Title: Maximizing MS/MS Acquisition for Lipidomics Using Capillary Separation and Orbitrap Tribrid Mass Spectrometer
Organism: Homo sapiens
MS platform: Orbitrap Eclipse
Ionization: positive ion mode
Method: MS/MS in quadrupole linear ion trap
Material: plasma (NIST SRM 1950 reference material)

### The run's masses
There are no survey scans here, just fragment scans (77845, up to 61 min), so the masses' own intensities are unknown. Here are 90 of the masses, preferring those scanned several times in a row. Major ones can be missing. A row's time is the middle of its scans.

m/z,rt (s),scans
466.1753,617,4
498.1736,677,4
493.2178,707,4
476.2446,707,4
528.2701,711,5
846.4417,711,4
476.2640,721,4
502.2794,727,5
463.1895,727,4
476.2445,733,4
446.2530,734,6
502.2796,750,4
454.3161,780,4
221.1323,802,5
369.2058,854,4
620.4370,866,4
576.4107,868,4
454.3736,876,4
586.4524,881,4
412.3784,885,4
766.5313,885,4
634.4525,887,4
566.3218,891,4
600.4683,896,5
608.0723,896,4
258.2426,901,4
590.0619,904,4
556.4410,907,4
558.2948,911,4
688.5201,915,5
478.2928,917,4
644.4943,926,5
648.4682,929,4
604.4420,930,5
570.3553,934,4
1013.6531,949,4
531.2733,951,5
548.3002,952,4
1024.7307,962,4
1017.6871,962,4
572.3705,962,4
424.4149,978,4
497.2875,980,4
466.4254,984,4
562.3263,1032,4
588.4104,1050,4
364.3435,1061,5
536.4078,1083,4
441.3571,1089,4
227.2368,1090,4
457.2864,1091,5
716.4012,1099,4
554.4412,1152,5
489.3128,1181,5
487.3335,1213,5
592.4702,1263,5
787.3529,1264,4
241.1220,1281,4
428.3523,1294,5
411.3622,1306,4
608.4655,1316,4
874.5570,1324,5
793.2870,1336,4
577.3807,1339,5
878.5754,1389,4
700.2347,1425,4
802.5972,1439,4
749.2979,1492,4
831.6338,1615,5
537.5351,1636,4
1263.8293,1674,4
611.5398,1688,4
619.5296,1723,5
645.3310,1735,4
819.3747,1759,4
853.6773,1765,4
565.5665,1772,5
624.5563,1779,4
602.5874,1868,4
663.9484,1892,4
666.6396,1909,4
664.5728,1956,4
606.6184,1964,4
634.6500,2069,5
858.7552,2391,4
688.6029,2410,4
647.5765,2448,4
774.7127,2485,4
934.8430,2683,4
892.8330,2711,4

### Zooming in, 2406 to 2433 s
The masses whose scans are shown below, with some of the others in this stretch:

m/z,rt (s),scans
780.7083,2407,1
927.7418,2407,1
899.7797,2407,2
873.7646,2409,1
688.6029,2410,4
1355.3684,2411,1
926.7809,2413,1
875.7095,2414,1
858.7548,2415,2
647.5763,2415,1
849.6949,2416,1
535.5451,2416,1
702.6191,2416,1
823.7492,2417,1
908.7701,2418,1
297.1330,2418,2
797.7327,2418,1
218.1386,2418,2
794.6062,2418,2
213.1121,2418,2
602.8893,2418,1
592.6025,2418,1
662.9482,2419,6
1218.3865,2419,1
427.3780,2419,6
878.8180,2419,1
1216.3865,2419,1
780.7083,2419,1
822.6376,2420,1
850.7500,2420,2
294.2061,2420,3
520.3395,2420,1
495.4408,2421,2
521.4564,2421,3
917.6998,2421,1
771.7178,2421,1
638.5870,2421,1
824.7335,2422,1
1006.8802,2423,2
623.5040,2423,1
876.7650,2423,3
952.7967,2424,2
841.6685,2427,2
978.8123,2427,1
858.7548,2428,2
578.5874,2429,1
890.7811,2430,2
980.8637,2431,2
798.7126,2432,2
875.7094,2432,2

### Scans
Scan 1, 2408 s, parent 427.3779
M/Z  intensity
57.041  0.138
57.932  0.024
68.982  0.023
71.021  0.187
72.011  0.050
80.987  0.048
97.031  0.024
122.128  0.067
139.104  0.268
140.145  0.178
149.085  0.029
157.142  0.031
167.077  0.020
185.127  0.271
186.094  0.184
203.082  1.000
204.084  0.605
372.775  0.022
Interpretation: The ion is C26H51O4+. A better scan would help confirm this. Some main peaks are unassigned, so the spectrum may be mixed.

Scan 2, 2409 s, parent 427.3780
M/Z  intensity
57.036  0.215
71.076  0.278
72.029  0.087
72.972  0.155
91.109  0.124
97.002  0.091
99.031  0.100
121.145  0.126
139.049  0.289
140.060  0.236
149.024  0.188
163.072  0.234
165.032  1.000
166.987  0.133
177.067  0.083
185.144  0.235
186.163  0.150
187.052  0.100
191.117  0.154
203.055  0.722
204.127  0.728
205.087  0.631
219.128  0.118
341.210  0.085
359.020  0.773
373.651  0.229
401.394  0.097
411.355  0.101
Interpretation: The ion is C26H51O4+. A better scan would help confirm this. Some main peaks are unassigned, so the spectrum may be mixed.

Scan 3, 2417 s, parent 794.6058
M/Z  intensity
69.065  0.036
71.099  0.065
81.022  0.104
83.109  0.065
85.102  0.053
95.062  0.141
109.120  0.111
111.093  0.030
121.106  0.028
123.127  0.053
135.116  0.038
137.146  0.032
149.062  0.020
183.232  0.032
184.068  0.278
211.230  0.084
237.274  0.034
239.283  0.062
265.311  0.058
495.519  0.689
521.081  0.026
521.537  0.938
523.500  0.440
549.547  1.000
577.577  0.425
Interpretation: Likely the lipid PC O-38:5 (C46H84NO7P, [M+H]+).

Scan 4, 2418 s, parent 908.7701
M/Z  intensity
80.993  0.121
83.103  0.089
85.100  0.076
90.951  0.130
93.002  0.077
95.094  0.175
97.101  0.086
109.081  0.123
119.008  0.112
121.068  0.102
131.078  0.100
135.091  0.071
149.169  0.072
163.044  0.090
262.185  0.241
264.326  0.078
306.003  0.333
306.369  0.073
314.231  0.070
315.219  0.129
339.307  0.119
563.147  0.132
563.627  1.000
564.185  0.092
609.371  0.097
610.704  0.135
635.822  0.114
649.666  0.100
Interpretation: The ion is C58H102NO6+. Some main peaks are unassigned, so the spectrum may be mixed.

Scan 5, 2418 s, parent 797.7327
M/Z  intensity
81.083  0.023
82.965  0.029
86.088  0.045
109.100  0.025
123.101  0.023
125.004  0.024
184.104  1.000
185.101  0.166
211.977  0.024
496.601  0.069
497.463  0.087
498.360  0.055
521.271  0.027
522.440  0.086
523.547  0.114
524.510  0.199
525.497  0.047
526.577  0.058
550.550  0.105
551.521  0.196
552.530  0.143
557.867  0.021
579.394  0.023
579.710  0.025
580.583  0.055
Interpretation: Tentative composition C48H97N2O6+. This ion alone may not settle the call. Some main peaks are unassigned, so the spectrum may be mixed.

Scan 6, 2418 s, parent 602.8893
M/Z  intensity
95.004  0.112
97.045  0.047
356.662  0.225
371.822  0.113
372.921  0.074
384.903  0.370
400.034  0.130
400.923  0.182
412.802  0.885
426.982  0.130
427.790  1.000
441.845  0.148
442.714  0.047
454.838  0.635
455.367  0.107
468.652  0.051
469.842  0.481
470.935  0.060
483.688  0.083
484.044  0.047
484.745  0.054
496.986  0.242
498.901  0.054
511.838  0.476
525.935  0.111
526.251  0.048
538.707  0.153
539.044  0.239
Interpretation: Reads as inorganic or metal-containing ion.

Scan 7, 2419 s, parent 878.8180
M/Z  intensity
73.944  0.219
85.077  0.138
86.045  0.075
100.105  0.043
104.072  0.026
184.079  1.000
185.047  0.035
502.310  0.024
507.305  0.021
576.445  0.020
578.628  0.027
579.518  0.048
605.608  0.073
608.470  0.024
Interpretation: Tentative composition C55H108NO6+. Some main peaks are unassigned, so the spectrum may be mixed.

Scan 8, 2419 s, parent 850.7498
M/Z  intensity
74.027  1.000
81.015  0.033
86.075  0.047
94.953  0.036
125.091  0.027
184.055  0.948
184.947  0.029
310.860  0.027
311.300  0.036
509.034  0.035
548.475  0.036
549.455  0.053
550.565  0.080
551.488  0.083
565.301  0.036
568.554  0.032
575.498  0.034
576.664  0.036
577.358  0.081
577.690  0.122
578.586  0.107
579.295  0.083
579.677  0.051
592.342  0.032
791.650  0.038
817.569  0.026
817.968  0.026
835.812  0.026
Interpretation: Tentative composition C52H100NO7+. This ion alone may not settle the call. Some main peaks are unassigned, so the spectrum may be mixed.

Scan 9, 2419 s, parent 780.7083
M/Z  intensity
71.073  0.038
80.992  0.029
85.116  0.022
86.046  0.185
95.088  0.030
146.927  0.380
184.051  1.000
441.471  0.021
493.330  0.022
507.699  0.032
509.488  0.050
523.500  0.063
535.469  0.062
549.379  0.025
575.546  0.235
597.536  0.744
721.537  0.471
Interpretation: Tentative composition C48H94NO6+.

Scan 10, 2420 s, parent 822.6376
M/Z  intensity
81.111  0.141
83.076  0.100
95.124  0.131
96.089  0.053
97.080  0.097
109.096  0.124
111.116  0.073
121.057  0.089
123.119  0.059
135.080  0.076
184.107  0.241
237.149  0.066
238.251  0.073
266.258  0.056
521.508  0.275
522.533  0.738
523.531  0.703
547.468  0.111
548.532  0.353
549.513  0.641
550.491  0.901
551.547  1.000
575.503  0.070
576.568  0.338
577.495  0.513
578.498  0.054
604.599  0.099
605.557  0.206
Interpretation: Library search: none. Formula: undetermined.

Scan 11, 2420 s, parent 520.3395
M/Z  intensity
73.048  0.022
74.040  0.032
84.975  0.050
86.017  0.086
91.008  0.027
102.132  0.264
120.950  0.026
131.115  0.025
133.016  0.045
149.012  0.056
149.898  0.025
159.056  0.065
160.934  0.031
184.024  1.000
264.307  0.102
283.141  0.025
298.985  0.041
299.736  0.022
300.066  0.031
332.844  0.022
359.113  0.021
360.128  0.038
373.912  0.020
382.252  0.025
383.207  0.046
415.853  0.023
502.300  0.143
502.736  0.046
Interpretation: Tentative composition C26H51NO7P+. A better scan would help confirm this.

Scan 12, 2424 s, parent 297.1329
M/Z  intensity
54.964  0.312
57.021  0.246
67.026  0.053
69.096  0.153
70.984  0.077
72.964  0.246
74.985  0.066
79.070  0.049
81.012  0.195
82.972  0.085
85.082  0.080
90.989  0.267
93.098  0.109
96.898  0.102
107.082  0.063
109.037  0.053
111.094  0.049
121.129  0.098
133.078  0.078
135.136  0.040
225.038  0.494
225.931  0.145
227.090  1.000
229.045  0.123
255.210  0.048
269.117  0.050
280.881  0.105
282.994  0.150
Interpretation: Tentative composition C15H21O6+. This ion alone may not settle the call. Some main peaks are unassigned, so the spectrum may be mixed.

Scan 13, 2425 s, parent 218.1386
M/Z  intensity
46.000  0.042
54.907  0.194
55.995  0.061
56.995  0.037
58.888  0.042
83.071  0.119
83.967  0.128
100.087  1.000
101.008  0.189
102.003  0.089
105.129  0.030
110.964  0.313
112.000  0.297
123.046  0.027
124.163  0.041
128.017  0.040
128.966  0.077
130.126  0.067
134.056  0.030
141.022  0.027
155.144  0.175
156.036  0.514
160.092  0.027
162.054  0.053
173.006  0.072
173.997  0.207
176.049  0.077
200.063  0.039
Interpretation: Tentative composition C10H20NO4+. Some main peaks are unassigned, so the spectrum may be mixed.

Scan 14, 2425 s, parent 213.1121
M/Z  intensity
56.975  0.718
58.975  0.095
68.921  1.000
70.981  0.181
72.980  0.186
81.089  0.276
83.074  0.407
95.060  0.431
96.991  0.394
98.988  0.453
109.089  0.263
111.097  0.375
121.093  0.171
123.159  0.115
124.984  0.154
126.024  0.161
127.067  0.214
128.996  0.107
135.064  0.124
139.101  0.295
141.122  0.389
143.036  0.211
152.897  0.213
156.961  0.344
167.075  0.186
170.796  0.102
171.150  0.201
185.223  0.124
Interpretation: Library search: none. Formula: undetermined. Precursor loses C6H6 to 135.064.

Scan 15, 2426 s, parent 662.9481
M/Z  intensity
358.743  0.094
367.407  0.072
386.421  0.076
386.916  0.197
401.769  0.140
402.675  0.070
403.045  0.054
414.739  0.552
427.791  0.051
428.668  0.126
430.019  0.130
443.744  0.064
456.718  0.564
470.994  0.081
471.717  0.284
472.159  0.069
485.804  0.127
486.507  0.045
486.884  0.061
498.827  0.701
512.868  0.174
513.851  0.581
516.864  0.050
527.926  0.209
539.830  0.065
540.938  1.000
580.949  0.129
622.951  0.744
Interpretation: Reads as inorganic or metal-containing ion.

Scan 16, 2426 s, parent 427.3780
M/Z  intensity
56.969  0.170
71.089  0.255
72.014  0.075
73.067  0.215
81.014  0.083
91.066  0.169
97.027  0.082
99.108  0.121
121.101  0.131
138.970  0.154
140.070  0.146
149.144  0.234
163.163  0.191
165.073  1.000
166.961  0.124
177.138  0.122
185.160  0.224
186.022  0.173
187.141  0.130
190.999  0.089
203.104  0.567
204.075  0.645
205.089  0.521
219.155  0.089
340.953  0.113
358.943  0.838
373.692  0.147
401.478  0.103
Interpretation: The ion is C26H51O4+. A better scan would help confirm this. Some main peaks are unassigned, so the spectrum may be mixed.

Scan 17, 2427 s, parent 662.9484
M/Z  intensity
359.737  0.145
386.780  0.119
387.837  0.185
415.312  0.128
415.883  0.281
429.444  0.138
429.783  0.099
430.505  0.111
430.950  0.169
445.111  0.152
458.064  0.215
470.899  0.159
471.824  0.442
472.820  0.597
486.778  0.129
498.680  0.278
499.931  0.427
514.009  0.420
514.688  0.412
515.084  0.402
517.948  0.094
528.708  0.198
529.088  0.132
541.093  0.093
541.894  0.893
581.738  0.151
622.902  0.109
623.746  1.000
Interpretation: Reads as inorganic or metal-containing ion.

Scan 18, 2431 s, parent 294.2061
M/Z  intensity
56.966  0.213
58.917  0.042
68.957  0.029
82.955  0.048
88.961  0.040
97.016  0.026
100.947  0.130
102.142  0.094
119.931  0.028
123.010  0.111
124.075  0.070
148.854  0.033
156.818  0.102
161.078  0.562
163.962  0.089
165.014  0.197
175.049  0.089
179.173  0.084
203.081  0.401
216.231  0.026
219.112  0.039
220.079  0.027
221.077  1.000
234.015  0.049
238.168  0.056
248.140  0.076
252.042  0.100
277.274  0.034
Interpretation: Tentative composition C17H28NO3+. Some main peaks are unassigned, so the spectrum may be mixed.

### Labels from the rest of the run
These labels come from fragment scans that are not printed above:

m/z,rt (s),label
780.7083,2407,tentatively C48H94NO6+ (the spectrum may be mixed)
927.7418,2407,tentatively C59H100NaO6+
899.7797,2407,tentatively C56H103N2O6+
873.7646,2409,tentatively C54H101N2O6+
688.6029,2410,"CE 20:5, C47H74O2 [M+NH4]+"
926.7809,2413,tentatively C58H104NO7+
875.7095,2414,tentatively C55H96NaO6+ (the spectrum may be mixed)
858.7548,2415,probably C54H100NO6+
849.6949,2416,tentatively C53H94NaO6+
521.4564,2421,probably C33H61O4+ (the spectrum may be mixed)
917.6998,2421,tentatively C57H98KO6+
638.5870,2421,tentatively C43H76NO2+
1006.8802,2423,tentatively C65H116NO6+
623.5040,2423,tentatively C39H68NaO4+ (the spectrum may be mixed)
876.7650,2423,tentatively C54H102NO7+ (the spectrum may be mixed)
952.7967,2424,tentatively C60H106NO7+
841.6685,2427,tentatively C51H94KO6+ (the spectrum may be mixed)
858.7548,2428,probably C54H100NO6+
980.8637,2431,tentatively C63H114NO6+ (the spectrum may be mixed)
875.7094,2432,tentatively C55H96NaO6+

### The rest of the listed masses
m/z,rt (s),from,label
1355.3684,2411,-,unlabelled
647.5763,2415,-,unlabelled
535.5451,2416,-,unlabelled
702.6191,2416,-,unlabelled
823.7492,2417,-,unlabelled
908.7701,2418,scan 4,probably C58H102NO6+ (the spectrum may be mixed)
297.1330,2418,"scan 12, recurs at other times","tentatively C15H21O6+ (the spectrum may be mixed) (perhaps background, or a peak's tail)"
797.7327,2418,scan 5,tentatively C48H97N2O6+ (the spectrum may be mixed)
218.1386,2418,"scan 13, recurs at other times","tentatively C10H20NO4+ (the spectrum may be mixed) (perhaps background, or a peak's tail)"
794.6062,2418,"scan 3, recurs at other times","likely PC O-38:5, C46H84NO7P [M+H]+ (perhaps background, or a peak's tail)"
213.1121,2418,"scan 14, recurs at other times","unlabelled (perhaps background, or a peak's tail)"
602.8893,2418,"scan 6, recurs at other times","probably an inorganic or metal-containing ion (perhaps background, or a peak's tail)"
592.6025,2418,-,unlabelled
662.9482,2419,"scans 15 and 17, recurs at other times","probably an inorganic or metal-containing ion (perhaps background, or a peak's tail)"
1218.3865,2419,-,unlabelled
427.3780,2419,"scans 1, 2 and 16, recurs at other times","probably C26H51O4+ (the spectrum may be mixed) (perhaps background, or a peak's tail)"
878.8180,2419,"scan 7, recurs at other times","tentatively C55H108NO6+ (the spectrum may be mixed) (perhaps background, or a peak's tail)"
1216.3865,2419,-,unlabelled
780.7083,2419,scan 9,tentatively C48H94NO6+
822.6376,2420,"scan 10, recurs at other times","unlabelled (perhaps background, or a peak's tail)"
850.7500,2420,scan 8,tentatively C52H100NO7+ (the spectrum may be mixed)
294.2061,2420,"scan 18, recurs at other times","tentatively C17H28NO3+ (the spectrum may be mixed) (perhaps background, or a peak's tail)"
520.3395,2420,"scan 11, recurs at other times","tentatively C26H51NO7P+ (perhaps background, or a peak's tail)"
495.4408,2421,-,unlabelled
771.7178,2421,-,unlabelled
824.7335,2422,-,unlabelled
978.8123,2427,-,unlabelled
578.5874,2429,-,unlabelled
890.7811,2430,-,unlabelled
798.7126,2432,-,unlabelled